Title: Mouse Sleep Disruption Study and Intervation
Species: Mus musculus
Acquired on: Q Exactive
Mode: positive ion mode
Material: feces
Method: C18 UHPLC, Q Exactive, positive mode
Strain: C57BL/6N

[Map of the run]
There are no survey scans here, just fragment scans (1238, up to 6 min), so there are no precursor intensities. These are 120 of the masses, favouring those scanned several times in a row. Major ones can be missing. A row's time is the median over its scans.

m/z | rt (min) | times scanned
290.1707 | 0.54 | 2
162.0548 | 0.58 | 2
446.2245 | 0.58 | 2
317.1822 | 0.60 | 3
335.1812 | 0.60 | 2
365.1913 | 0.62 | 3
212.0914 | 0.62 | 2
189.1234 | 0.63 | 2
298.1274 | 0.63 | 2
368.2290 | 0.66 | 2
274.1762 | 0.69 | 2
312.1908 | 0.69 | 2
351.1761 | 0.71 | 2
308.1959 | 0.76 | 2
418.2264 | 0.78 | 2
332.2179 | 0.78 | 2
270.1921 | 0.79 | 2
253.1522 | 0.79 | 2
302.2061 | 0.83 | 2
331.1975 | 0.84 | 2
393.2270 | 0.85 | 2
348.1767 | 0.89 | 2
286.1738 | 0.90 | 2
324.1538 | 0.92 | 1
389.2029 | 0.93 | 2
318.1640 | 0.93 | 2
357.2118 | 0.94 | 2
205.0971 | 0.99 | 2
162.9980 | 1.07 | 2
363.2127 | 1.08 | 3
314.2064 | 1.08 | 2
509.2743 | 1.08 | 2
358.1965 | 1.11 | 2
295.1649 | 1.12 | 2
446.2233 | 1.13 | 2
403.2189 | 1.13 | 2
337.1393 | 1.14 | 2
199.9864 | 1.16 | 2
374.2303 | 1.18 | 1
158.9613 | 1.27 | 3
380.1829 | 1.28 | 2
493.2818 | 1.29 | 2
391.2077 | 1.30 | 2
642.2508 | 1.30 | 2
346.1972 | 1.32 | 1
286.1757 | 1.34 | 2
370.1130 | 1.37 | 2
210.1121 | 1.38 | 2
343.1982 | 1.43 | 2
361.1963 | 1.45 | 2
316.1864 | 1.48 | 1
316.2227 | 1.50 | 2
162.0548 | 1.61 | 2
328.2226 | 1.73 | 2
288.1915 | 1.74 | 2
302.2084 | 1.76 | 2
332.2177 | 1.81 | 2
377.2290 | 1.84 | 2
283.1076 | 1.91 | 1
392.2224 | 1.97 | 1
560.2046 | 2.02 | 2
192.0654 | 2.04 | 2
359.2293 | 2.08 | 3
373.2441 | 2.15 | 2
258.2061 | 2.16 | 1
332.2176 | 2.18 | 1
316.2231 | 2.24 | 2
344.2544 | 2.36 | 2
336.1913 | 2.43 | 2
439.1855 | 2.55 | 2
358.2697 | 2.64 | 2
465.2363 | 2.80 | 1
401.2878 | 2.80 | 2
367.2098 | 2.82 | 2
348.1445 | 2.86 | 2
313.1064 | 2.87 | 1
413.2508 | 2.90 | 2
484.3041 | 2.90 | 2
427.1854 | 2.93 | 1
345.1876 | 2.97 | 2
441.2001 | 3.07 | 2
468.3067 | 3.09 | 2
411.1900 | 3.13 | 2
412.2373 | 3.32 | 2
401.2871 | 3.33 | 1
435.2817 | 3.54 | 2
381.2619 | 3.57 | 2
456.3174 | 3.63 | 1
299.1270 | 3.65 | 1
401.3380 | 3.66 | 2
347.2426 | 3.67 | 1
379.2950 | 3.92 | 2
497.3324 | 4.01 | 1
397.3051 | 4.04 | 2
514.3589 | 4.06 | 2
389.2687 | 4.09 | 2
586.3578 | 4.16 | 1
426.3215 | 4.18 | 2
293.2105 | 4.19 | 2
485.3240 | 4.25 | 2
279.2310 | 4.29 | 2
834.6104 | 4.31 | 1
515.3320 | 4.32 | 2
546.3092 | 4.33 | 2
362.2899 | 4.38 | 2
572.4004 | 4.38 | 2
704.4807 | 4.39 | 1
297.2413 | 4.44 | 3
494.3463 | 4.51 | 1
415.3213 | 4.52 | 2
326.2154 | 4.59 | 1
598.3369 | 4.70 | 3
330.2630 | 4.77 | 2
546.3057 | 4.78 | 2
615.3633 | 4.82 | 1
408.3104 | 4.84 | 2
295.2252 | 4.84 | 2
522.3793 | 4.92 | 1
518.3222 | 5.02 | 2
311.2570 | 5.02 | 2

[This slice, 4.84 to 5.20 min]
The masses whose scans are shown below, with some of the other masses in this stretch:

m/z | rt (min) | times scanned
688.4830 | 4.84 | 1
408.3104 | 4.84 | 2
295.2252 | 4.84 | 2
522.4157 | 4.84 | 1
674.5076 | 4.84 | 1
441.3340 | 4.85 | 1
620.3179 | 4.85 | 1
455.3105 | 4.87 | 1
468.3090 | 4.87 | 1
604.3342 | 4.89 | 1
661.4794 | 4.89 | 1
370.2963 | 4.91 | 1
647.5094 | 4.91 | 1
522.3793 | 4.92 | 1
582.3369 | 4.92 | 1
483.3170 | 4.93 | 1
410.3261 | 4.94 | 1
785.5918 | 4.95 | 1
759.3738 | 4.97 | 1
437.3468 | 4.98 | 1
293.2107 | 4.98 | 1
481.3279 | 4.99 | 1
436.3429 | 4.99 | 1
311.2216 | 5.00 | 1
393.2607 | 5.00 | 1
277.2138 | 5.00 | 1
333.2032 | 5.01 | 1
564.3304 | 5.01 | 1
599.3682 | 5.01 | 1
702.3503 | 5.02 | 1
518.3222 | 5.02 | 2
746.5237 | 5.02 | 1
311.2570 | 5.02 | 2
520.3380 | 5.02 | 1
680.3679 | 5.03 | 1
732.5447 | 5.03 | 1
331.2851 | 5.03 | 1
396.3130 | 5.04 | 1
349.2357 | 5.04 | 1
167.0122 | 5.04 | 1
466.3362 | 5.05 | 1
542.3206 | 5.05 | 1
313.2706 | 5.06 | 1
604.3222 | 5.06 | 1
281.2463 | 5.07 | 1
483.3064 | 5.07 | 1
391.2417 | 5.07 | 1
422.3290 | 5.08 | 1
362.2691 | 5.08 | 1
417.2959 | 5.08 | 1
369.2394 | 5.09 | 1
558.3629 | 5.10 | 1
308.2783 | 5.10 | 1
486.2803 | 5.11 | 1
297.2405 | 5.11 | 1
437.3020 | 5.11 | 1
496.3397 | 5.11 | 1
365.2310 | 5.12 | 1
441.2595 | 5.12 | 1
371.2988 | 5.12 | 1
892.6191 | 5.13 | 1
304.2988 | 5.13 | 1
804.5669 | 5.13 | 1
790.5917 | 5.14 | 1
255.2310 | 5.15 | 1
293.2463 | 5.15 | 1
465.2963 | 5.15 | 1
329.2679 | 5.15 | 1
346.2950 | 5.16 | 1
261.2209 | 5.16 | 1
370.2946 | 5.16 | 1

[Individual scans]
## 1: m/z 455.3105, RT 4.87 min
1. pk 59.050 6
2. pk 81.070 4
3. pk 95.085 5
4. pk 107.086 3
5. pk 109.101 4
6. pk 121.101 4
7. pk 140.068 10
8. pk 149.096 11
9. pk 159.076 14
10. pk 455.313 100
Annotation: Fragments with one fitting formula: 159.076 C6H11N2O3+, 149.096 C10H13O+, 121.101 C9H13+, 109.101 C8H13+, 107.086 C8H11+, 95.085 C7H11+, 81.070 C6H9+, 59.050 C3H7O+. No formula scored well. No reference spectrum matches.

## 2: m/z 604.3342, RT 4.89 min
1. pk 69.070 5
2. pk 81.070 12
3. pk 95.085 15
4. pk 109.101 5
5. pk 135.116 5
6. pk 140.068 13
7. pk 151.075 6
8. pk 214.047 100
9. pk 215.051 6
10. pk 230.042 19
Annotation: Fragments with one fitting formula: 95.085 C7H11+, 81.070 C6H9+, 69.070 C5H9+. No formula scored well. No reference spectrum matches.

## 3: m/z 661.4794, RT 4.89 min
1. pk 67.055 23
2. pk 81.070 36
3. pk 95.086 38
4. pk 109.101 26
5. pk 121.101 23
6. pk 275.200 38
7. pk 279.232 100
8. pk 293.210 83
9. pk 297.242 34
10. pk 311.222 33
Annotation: A weak lead: PA 33:1, C36H69O8P, [M+H]+. Estimated probability 0.58.
Peak assignments: 67.055 C5H7+; 81.070 C6H9+; 95.086 C7H11+; 109.101 C8H13+; 121.101 C9H13+; 275.200 C18H27O2+; 279.232 C18H31O2+; 293.210 C18H29O3+; 297.242 C18H33O3+; 311.222 C18H31O4+

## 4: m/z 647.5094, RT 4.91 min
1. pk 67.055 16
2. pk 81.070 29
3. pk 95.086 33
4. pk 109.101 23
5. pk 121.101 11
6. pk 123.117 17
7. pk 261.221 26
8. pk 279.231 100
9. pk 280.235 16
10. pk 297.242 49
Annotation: Tentative composition C36H71O9+. This ion alone may not settle the call. Estimated probability 0.74.
Peak assignments: 67.055 C5H7+; 81.070 C6H9+; 95.086 C7H11+; 109.101 C8H13+; 121.101 C9H13+; 123.117 C9H15+; 261.221 C18H29O+; 279.231 C18H31O2+; 297.242 C18H33O3+

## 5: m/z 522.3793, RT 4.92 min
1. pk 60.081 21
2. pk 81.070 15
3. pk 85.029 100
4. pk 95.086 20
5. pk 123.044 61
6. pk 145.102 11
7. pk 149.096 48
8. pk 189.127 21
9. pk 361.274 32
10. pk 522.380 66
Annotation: Likely formula C30H51NO6 ([M+H]+, ion C30H52NO6+). Estimated probability 0.81.
Chance of each structure for C30H51NO6 [M+H]+: C[N+](C)(C)CC(CC(=O)[O-])OC(=O)CCCCCCCCCCCCCCCCc1cc(O)cc(O)c1 (in silico) 0.13; CC(CCCCCCCCCCCCCCc1cc(O)cc(O)c1)C(=O)OC(CC(=O)[O-])C[N+](C)(C)C (in silico) 0.04; other 0.83
Peak assignments: 60.081 C3H10N+; 81.070 C6H9+; 85.029 C4H5O2+; 95.086 C7H11+; 123.044 C7H7O2+; 145.102 C11H13+; 149.096 C10H13O+; 189.127 C13H17O+; 361.274 C23H37O3+; 522.380 C30H52NO6+ (precursor)

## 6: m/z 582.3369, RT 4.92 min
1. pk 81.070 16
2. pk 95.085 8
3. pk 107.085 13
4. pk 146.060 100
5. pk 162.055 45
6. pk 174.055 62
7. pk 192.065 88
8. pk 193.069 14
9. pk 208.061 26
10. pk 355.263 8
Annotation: Tentative composition C34H48NO7+. Estimated probability 0.51.
Peak assignments: 81.070 C6H9+; 95.085 C7H11+; 107.085 C8H11+; 146.060 C9H8NO+; 162.055 C9H8NO2+; 174.055 C10H8NO2+; 192.065 C10H10NO3+; 208.061 C10H10NO4+; 355.263 C24H35O2+

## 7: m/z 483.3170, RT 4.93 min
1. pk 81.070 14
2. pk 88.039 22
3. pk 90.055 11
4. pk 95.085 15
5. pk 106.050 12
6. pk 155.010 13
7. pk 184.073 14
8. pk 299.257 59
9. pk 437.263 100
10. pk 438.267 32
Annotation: Fragments with one fitting formula: 106.050 C3H8NO3+, 95.085 C7H11+, 90.055 C3H8NO2+, 88.039 C3H6NO2+, 81.070 C6H9+. No formula scored well. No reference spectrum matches.

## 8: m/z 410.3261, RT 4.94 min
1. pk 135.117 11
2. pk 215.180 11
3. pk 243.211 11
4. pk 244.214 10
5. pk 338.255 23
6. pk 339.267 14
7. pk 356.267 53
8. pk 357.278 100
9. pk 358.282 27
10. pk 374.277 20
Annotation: Likely Deoxycholic acid, CC(CCC(=O)O)C1CCC2C3CCC4CC(O)CCC4(C)C3CC(O)C12C or a close isomer (C24H40O4, [M+NH4]+). Estimated probability 0.82.
Chance of each structure for C24H40O4 [M+NH4]+: Deoxycholic acid, CC(CCC(=O)O)C1CCC2C3CCC4CC(O)CCC4(C)C3CC(O)C12C 0.40; Hyodeoxycholic acid, CC(CCC(=O)O)C1CCC2C3CC(O)C4CC(O)CCC4(C)C3CCC12C 0.08; ChenoDeoxyCholic acid, CC(CCC(=O)O)C1CCC2C3C(O)CC4CC(O)CCC4(C)C3CCC12C 0.08; CC(CCC(=O)O)C1CCC2C3CCC4CC(O)CCC4(C)C3C(O)CC12C 0.04; 11beta,12beta-Dihydroxy-5beta-cholan-24-oic Acid, CC(CCC(=O)O)C1CCC2C3CCC4CCCCC4(C)C3C(O)C(O)C12C 0.04; other 0.36
Peak assignments: 135.117 C10H15+; 215.180 C16H23+; 339.267 C24H35O+; 357.278 C24H37O2+ (loss of 2 H2O + NH3)

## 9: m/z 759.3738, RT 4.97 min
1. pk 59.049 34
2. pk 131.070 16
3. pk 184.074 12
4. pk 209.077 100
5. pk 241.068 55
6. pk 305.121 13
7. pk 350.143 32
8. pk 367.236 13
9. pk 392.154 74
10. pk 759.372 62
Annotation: Fragments with one fitting formula: 59.049 C3H7O+. No formula scored well. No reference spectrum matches.

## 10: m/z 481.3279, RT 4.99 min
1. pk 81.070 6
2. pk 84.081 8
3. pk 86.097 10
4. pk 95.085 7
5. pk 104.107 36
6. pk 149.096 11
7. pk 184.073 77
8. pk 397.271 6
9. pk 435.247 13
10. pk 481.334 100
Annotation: Fragments with one fitting formula: 104.107 C5H14NO+, 95.085 C7H11+, 86.097 C5H12N+, 84.081 C5H10N+, 81.070 C6H9+. Commonly read as 104.107 (choline), though other structures fit. No formula scored well. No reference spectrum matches.

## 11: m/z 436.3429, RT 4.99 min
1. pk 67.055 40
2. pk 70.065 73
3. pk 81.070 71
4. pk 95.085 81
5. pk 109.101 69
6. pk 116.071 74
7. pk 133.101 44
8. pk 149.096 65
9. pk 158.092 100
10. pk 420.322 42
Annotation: Tentative composition C26H46NO4+. This scan alone may not settle the call. Estimated probability 0.87.
Peak assignments: 67.055 C5H7+; 70.065 C4H8N+; 81.070 C6H9+; 95.085 C7H11+; 109.101 C8H13+; 116.071 C5H10NO2+; 133.101 C10H13+; 149.096 C10H13O+; 420.322 C26H44O4+•

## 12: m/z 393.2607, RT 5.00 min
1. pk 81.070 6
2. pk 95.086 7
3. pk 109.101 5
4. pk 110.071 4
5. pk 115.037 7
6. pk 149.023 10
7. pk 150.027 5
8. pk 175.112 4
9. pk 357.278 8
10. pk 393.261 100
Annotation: Likely formula C21H38O5 ([M+Na]+, ion C21H38NaO5+). Estimated probability 0.88.
Peak assignments: 81.070 C6H9+; 95.086 C7H11+; 109.101 C8H13+; 115.037 C3H8NaO3+; 175.112 C12H15O+; 393.261 C21H38NaO5+ (precursor)

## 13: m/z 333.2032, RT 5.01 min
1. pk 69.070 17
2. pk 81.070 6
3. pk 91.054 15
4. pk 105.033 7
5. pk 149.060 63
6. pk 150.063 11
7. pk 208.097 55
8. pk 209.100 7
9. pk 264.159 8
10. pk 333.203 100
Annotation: Likely formula C18H30O4 ([M+Na]+, ion C18H30NaO4+). This scan alone may not settle the call. Estimated probability 0.72.
Peak assignments: 69.070 C5H9+; 81.070 C6H9+; 91.054 C7H7+; 105.033 C7H5O+; 149.060 C9H9O2+; 333.203 C18H30NaO4+ (precursor)

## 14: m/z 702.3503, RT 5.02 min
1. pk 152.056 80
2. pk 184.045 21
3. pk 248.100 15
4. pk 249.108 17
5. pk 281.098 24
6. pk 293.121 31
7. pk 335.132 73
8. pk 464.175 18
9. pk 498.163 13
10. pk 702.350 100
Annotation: Likely formula C33H53N5O8S ([M+Na]+, ion C33H53N5NaO8S+). Estimated probability 0.76.
Peak assignments: 152.056 C4H10NO5+; 248.100 C10H15N3NaO3+; 249.108 C9H17N2O6+; 702.350 C33H53N5NaO8S+ (precursor)

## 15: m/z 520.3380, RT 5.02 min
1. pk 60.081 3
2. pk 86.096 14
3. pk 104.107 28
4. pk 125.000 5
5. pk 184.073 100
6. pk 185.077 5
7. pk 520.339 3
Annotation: lysophosphatidylcholine; LPC 18:2; C26H50NO7P; [M+H]+. The chain is known only by its carbons and double bonds.
Peak assignments: 86.096 C5H12N+; 104.107 C5H14NO+; 125.000 C2H6O4P+; 184.073 C5H15NO4P+; 520.339 C26H51NO7P+ (precursor)

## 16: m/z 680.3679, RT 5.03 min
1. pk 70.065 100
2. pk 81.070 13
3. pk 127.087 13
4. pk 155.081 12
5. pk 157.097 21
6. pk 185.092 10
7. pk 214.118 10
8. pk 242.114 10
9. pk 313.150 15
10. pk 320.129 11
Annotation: Comes out with scan 14, and together they fit one molecule, C33H53N5O8S, as [M+Na]+ there and [M+H]+ here. The ion is then C33H54N5O8S+.
Peak assignments: 70.065 C4H8N+; 81.070 C6H9+; 127.087 C6H11N2O+; 155.081 C7H11N2O2+; 157.097 C7H13N2O2+; 185.092 C8H13N2O3+; 214.118 C9H16N3O3+; 242.114 C10H16N3O4+; 313.150 C13H21N4O5+

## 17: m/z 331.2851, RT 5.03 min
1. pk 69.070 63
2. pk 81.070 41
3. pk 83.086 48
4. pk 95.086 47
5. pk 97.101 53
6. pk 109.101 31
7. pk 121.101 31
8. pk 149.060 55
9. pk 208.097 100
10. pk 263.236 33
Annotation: Likely formula C19H38O4 ([M+H]+, ion C19H39O4+). Estimated probability 0.97.
Chance of each structure for C19H38O4 [M+H]+: methyl 9,18-dihydroxyoctadecanoate, COC(=O)CCCCCCCC(O)CCCCCCCCCO 0.13; methyl 10,18-dihydroxyoctadecanoate, COC(=O)CCCCCCCCC(O)CCCCCCCCO 0.13; methyl 9,10-dihydroxyoctadecanoate, CCCCCCCCC(O)C(O)CCCCCCCC(=O)OC 0.04; other 0.70
Peak assignments: 69.070 C5H9+; 81.070 C6H9+; 83.086 C6H11+; 95.086 C7H11+; 97.101 C7H13+; 109.101 C8H13+; 121.101 C9H13+; 263.236 C18H31O+

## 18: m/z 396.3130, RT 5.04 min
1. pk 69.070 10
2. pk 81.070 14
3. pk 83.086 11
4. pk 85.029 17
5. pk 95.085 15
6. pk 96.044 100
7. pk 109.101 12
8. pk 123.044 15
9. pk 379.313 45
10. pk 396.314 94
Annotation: Fragments with one fitting formula: 123.044 C7H7O2+, 109.101 C8H13+, 95.085 C7H11+, 85.029 C4H5O2+, 83.086 C6H11+, 81.070 C6H9+, 69.070 C5H9+. No formula scored well. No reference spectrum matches.

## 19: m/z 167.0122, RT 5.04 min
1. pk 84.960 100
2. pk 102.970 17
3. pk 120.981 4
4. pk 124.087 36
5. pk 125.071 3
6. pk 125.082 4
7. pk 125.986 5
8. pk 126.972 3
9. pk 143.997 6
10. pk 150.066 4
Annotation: Reads as calcium adduct ion (CaC5H7N2O2+). Estimated probability 0.89.

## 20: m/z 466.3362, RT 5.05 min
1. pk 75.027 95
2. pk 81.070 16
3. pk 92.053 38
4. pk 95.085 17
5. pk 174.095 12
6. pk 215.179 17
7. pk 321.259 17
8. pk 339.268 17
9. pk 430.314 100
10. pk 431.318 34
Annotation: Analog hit: Met-HDCA | CSCCC(NC(=O)CCC(C)C1CCC2C3CC(O)C4CC(O)CCC4(C)C3CCC12C)C(=O)O | [M+H]+ | delta -58.0055 | -C2H2O2. Ion C27H48NO3S+, neutral C27H47NO3S. The scaffold is a hypothesis.
Peak assignments: 75.027 C3H7S+; 81.070 C6H9+; 92.053 C3H10NS+; 95.085 C7H11+; 174.095 C8H16NOS+; 215.179 C16H23+; 321.259 C24H33+; 339.268 C24H35O+; 430.314 C27H44NOS+ (loss of 2 H2O)

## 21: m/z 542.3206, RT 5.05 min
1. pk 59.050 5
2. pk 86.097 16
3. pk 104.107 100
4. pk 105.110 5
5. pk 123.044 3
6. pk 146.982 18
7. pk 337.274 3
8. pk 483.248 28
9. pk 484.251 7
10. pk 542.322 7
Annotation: Appears at about the same time as scan 15, and together they fit one molecule, C26H50NO7P, as [M+H]+ there and [M+Na]+ here. The ion is then C26H50NNaO7P+.
Peak assignments: 59.050 C3H7O+; 86.097 C5H12N+; 104.107 C5H14NO+; 146.982 C2H5NaO4P+; 483.248 C23H41NaO7P+ (loss of C3H9N); 542.322 C26H50NNaO7P+ (precursor)

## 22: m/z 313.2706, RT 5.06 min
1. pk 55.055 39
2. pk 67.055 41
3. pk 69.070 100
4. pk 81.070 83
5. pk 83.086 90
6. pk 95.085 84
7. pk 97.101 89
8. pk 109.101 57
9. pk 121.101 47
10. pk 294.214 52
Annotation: Fragments with one fitting formula: 109.101 C8H13+, 97.101 C7H13+, 95.085 C7H11+, 83.086 C6H11+, 81.070 C6H9+, 69.070 C5H9+, 67.055 C5H7+, 55.055 C4H7+. No formula scored well. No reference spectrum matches.

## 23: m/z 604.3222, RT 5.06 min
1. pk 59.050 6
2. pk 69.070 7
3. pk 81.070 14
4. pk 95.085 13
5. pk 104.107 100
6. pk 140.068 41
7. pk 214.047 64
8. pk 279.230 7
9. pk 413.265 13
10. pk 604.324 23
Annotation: Likely formula C34H47NO7 ([M+Na]+, ion C34H47NNaO7+). This scan alone may not settle the call. Estimated probability 0.72.
Chance of each structure for C34H47NO7 [M+Na]+: CC(CCC(=O)O)C1CCC2C3C(O)CC4CC(OC(=O)CC5C(=O)Nc6ccccc65)CCC4(C)C3CC(O)C12C (in silico) 0.14; other 0.86
Peak assignments: 59.050 C3H7O+; 69.070 C5H9+; 81.070 C6H9+; 95.085 C7H11+; 104.107 C5H14NO+; 140.068 C5H11NNaO2+; 214.047 C10H9NNaO3+; 413.265 C24H38NaO4+; 604.324 C34H47NNaO7+ (precursor)

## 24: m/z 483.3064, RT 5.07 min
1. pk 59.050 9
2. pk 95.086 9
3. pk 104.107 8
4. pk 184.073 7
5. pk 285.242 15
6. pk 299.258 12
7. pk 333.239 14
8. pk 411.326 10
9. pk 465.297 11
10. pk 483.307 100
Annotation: Losses from the precursor: H2O to 465.297. Formula candidates: C25H43N2O7+, score 0.79. If right, neutral C25H42N2O7, [M+H]+. If C25H43N2O7+: fragment formulas: 465.297 C25H41N2O6+, 333.239 C16H33N2O5+, 299.258 C18H35O3+, 285.242 C17H33O3+, 104.107 C5H14NO+, 95.086 C7H11+, 59.050 C3H7O+. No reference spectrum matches.

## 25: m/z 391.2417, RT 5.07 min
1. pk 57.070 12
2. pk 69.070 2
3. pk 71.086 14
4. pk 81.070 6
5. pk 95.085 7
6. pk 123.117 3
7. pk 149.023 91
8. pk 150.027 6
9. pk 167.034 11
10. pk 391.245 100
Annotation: Fragments with one fitting formula: 95.085 C7H11+, 81.070 C6H9+, 71.086 C5H11+, 57.070 C4H9+. No formula scored well. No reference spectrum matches.

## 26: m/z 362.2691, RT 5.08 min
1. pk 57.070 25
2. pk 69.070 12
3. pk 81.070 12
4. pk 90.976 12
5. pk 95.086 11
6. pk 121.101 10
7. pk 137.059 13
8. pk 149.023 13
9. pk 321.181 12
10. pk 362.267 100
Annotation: Composition C22H36NO3+; not identified further. Estimated probability 0.99.
Peak assignments: 57.070 C4H9+; 69.070 C5H9+; 81.070 C6H9+; 95.086 C7H11+; 121.101 C9H13+; 137.059 C8H9O2+; 149.023 C8H5O3+; 362.267 C22H36NO3+ (precursor)

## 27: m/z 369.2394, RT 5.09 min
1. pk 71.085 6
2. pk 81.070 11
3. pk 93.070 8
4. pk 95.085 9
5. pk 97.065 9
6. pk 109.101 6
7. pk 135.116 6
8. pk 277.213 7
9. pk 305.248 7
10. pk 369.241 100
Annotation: Likely formula C19H38O4 ([M+K]+, ion C19H38KO4+). This ion alone may not settle the call. Estimated probability 0.78.
Peak assignments: 71.085 C5H11+; 81.070 C6H9+; 93.070 C7H9+; 95.085 C7H11+; 97.065 C6H9O+; 109.101 C8H13+; 135.116 C10H15+; 369.241 C19H38KO4+ (precursor)

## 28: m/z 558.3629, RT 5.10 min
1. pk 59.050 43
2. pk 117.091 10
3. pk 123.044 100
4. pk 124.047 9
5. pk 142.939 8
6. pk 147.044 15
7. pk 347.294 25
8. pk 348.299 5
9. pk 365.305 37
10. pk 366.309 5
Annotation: Likely formula C29H48O9 ([M+NH4]+, ion C29H52NO9+). Estimated probability 0.92.
Peak assignments: 59.050 C3H7O+; 117.091 C6H13O2+; 123.044 C7H7O2+; 147.044 C9H7O2+; 347.294 C23H39O2+; 365.305 C23H41O3+

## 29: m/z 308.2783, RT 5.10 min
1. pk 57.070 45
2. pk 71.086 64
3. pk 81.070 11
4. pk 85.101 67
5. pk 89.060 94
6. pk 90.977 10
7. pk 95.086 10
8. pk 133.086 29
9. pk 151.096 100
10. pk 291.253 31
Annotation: Likely formula C16H34O4 ([M+NH4]+, ion C16H38NO4+). Estimated probability 0.95.
Chance of each structure for C16H34O4 [M+NH4]+: 2-[2-(2-decoxyethoxy)ethoxy]ethanol, CCCCCCCCCCOCCOCCOCCO 0.49; 2-[2-[2-(8-methylnonoxy)ethoxy]ethoxy]ethanol, CC(C)CCCCCCCOCCOCCOCCO 0.14; 2-[2-[2-(3-methylnonoxy)ethoxy]ethoxy]ethanol, CCCCCCC(C)CCOCCOCCOCCO 0.06; 2-[2-[2-(7-methylnonoxy)ethoxy]ethoxy]ethanol, CCC(C)CCCCCCOCCOCCOCCO 0.04; other 0.27
Peak assignments: 57.070 C4H9+; 71.086 C5H11+; 81.070 C6H9+; 85.101 C6H13+; 95.086 C7H11+; 151.096 C6H15O4+; 291.253 C16H35O4+ (loss of NH3)

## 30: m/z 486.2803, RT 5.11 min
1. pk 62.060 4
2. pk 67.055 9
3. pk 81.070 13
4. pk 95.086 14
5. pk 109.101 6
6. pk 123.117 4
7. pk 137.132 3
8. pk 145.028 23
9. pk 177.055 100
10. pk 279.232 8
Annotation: Fragments with one fitting formula: 109.101 C8H13+, 95.086 C7H11+, 81.070 C6H9+, 67.055 C5H7+. Formula candidates: C21H45NO9P+, score 0.13. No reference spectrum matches.

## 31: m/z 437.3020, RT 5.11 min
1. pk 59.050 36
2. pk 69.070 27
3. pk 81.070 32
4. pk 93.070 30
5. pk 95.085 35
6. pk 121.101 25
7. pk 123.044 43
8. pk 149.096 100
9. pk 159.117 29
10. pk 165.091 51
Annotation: Likely formula C27H42O3 ([M+Na]+, ion C27H42NaO3+). Estimated probability 0.76.
Peak assignments: 59.050 C3H7O+; 69.070 C5H9+; 81.070 C6H9+; 93.070 C7H9+; 95.085 C7H11+; 121.101 C9H13+; 123.044 C7H7O2+; 149.096 C10H13O+; 159.117 C12H15+; 165.091 C10H13O2+

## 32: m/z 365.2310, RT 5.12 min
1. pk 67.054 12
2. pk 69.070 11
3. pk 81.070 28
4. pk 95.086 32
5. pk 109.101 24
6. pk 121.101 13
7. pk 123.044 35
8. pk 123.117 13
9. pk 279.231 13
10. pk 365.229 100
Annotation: Tentative composition C19H34NaO5+. This ion alone may not settle the call. Estimated probability 0.83.
Peak assignments: 67.054 C5H7+; 69.070 C5H9+; 81.070 C6H9+; 95.086 C7H11+; 109.101 C8H13+; 121.101 C9H13+; 123.044 C7H7O2+; 123.117 C9H15+; 365.229 C19H34NaO5+ (precursor)

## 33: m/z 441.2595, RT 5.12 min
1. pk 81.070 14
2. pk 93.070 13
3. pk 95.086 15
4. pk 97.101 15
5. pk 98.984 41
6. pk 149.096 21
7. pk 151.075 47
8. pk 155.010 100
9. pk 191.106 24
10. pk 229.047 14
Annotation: Likely the lipid LPG O-14:1 (C20H41O8P, [M+H]+). Estimated probability 0.79.
Peak assignments: 81.070 C6H9+; 93.070 C7H9+; 95.086 C7H11+; 97.101 C7H13+; 98.984 H4O4P+; 149.096 C10H13O+; 151.075 C9H11O2+; 155.010 C3H8O5P+; 191.106 C12H15O2+; 229.047 C6H14O7P+

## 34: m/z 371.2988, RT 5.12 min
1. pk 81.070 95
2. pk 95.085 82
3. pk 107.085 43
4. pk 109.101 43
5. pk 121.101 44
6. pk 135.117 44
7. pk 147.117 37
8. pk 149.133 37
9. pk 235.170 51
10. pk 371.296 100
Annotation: Fragments with one fitting formula: 149.133 C11H17+, 147.117 C11H15+, 135.117 C10H15+, 121.101 C9H13+, 109.101 C8H13+, 107.085 C8H11+, 95.085 C7H11+, 81.070 C6H9+. No formula scored well. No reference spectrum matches.

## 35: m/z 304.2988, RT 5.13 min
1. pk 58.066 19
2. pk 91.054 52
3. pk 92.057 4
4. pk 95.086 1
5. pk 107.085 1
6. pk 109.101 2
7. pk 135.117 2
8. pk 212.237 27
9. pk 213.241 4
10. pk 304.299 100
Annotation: Likely Benzododecinium, CCCCCCCCCCCC[N+](C)(C)Cc1ccccc1 or a close isomer (C21H38N, [M]+). Estimated probability 0.82.
Peak assignments: 58.066 C3H8N+; 91.054 C7H7+; 212.237 C14H30N+ (loss of C7H8); 304.299 C21H38N+ (precursor)

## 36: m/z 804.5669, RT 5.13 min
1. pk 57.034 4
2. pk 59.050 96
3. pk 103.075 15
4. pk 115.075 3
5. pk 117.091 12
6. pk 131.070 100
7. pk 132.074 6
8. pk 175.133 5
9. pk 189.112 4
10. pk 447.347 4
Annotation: Tentative composition C39H82NO15+. Estimated probability 0.69.
Chance of each structure for C39H78O15 [M+NH4]+: CC(O)COC(C)COC(C)COC(C)COC(C)COC(C)COC(C)COC(C)COC(C)COC(C)COC(C)COC(C)COC(C)C(=O)O (in silico) 0.11; CC(O)COC(C)COC(C)COC(C)COC(C)COC(C)COC(C)COC(C)COC(C)COC(C)COC(C)COC(C)COCCC(=O)O 0.06; other 0.83
Peak assignments: 59.050 C3H7O+; 103.075 C5H11O2+; 117.091 C6H13O2+; 131.070 C6H11O3+; 175.133 C9H19O3+; 189.112 C9H17O4+

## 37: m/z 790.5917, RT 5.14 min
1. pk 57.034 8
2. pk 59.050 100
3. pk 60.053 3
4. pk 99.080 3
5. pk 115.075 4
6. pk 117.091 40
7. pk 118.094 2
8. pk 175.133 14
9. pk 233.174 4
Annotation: [M+NH4]+ of C39H80O14, probably CC(O)COC(C)COC(C)COC(C)COC(C)COC(C)COC(C)COC(C)COC(C)COC(C)COC(C)COC(C)COC(C)CO. Estimated probability 0.77.
Chance of each structure for C39H80O14 [M+NH4]+: CC(O)COC(C)COC(C)COC(C)COC(C)COC(C)COC(C)COC(C)COC(C)COC(C)COC(C)COC(C)COC(C)CO 0.77; other 0.23
Peak assignments: 57.034 C3H5O+; 59.050 C3H7O+; 115.075 C6H11O2+; 117.091 C6H13O2+; 175.133 C9H19O3+; 233.174 C12H25O4+

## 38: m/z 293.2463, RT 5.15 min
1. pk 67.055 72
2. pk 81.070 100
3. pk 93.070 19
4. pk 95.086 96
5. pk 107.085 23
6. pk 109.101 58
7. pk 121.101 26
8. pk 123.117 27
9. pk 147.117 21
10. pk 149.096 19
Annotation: A weak lead: FA 18:3 methyl ester, C19H32O2, [M+H]+. Estimated probability 0.58.
Peak assignments: 67.055 C5H7+; 81.070 C6H9+; 93.070 C7H9+; 95.086 C7H11+; 107.085 C8H11+; 109.101 C8H13+; 121.101 C9H13+; 123.117 C9H15+; 147.117 C11H15+; 149.096 C10H13O+

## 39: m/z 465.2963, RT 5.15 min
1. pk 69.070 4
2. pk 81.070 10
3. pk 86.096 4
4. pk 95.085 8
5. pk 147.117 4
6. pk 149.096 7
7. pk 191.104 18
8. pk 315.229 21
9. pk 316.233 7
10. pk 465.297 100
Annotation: Fragments with one fitting formula: 147.117 C11H15+, 95.085 C7H11+, 86.096 C5H12N+, 81.070 C6H9+, 69.070 C5H9+. Commonly read as 86.096 (leucine or isoleucine immonium), though other structures fit. No formula scored well. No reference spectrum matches.

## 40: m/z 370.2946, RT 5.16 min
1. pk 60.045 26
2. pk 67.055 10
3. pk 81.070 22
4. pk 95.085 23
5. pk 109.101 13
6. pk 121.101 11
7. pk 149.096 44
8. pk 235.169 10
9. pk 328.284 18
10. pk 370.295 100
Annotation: Tentative composition C21H40NO4+. Estimated probability 0.57.
Peak assignments: 60.045 C2H6NO+; 67.055 C5H7+; 81.070 C6H9+; 95.085 C7H11+; 109.101 C8H13+; 121.101 C9H13+; 149.096 C10H13O+; 328.284 C19H38NO3+ (loss of C2H2O); 370.295 C21H40NO4+ (precursor)

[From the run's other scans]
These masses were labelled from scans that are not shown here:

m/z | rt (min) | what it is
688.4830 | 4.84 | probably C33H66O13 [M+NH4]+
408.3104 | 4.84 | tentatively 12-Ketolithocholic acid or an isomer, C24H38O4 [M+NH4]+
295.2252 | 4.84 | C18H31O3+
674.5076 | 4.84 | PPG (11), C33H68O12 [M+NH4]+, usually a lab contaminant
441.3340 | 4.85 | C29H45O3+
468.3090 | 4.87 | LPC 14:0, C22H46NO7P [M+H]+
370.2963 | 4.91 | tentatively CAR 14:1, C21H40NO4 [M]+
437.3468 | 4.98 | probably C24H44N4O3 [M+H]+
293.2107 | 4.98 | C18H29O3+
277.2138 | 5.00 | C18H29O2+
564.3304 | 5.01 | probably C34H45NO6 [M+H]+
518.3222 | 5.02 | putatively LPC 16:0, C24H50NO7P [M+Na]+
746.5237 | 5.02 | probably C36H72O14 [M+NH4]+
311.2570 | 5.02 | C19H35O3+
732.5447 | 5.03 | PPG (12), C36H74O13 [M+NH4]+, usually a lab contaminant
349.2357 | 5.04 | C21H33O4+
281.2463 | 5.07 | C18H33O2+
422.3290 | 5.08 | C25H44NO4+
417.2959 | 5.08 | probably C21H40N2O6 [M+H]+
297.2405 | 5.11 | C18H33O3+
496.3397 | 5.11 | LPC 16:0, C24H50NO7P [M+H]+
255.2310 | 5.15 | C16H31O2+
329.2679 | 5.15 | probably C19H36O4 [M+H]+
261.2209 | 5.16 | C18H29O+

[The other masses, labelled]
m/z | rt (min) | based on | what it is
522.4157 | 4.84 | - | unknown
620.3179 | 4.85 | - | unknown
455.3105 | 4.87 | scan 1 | unknown
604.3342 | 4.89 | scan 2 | unknown
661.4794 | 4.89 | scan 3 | tentatively PA 33:1, C36H69O8P [M+H]+
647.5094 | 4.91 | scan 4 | tentatively C36H71O9+
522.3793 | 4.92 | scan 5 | probably C30H51NO6 [M+H]+
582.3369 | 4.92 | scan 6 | tentatively C34H48NO7+
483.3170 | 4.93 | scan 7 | unknown
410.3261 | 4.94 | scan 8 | likely Deoxycholic acid or an isomer, C24H40O4 [M+NH4]+
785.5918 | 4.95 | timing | probably [2M+H]+ of the molecule that gives 410.3261 (likely Deoxycholic acid or an isomer)
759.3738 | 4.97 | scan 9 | unknown
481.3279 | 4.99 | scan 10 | unknown
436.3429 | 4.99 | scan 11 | tentatively C26H46NO4+
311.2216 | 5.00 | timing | probably [M+H]+ of the molecule that gives 333.2032 (C18H30O4)
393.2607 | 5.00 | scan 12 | probably C21H38O5 [M+Na]+
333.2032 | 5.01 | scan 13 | probably C18H30O4 [M+Na]+
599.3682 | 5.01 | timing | probably [M+NH4]+ of the molecule that gives 604.3222 (C34H47NO7)
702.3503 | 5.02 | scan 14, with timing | probably [M+Na]+ of the molecule that gives 680.3679 (C33H53N5O8S)
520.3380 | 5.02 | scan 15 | LPC 18:2, C26H50NO7P [M+H]+
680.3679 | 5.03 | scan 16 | probably C33H53N5O8S [M+H]+
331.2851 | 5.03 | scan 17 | probably C19H38O4 [M+H]+
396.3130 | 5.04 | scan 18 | unknown
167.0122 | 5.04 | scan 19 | probably a calcium adduct ion
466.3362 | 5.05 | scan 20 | probably C27H47NO3S [M+H]+
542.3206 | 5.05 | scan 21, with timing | probably [M+Na]+ of the molecule that gives 520.3380 (LPC 18:2)
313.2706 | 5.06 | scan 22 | unknown
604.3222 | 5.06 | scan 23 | probably C34H47NO7 [M+Na]+
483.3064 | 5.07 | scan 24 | unknown
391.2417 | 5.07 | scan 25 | unknown
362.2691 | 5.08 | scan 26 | C22H36NO3+
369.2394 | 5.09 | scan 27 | probably C19H38O4 [M+K]+
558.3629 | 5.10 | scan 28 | probably C29H48O9 [M+NH4]+
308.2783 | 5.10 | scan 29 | probably C16H34O4 [M+NH4]+
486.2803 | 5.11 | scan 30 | unknown
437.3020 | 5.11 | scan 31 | probably C27H42O3 [M+Na]+
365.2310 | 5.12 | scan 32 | tentatively C19H34NaO5+
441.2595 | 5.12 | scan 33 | likely LPG O-14:1, C20H41O8P [M+H]+
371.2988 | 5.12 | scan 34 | unknown
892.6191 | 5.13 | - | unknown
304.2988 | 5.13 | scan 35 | likely Benzododecinium or an isomer, C21H38N [M]+, usually a lab contaminant
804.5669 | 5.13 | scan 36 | tentatively C39H82NO15+
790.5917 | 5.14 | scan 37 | likely CC(O)COC(C)COC(C)COC(C)COC(C)COC(C)COC(C)COC(C)COC(C)COC(C)COC(C)COC(C)COC(C)CO, C39H80O14 [M+NH4]+, usually a lab contaminant
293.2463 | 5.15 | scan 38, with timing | tentatively FA 18:3 methyl ester, C19H32O2 [M+H]+, though it may just be [M+H-2H2O]+ of the molecule that gives 329.2679 (C19H36O4)
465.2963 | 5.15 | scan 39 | unknown
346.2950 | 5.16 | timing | probably [M+NH4]+ of the molecule that gives 329.2679 (C19H36O4)
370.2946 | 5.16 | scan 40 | tentatively C21H40NO4+

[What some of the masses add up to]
- At 4.94 min, 2 masses probably come from one molecule, likely Deoxycholic acid or an isomer (C24H40O4): 410.3261 [M+NH4]+ and 785.5918 [2M+H]+.
- At 5.01 min, 2 masses probably come from one molecule, C18H30O4: 333.2032 [M+Na]+ and 311.2216 [M+H]+.
- At 5.02 min, 2 masses probably come from one molecule, LPC 18:2 (C26H50NO7P): 520.3380 [M+H]+ and 542.3206 [M+Na]+.
- At 5.03 min, 2 masses probably come from one molecule, C33H53N5O8S: 680.3679 [M+H]+ and 702.3503 [M+Na]+.
- At 5.06 min, 2 masses probably come from one molecule, C34H47NO7: 604.3222 [M+Na]+ and 599.3682 [M+NH4]+.
- At 5.15 min, 2 masses probably come from one molecule, C19H36O4: 329.2679 [M+H]+ and 346.2950 [M+NH4]+.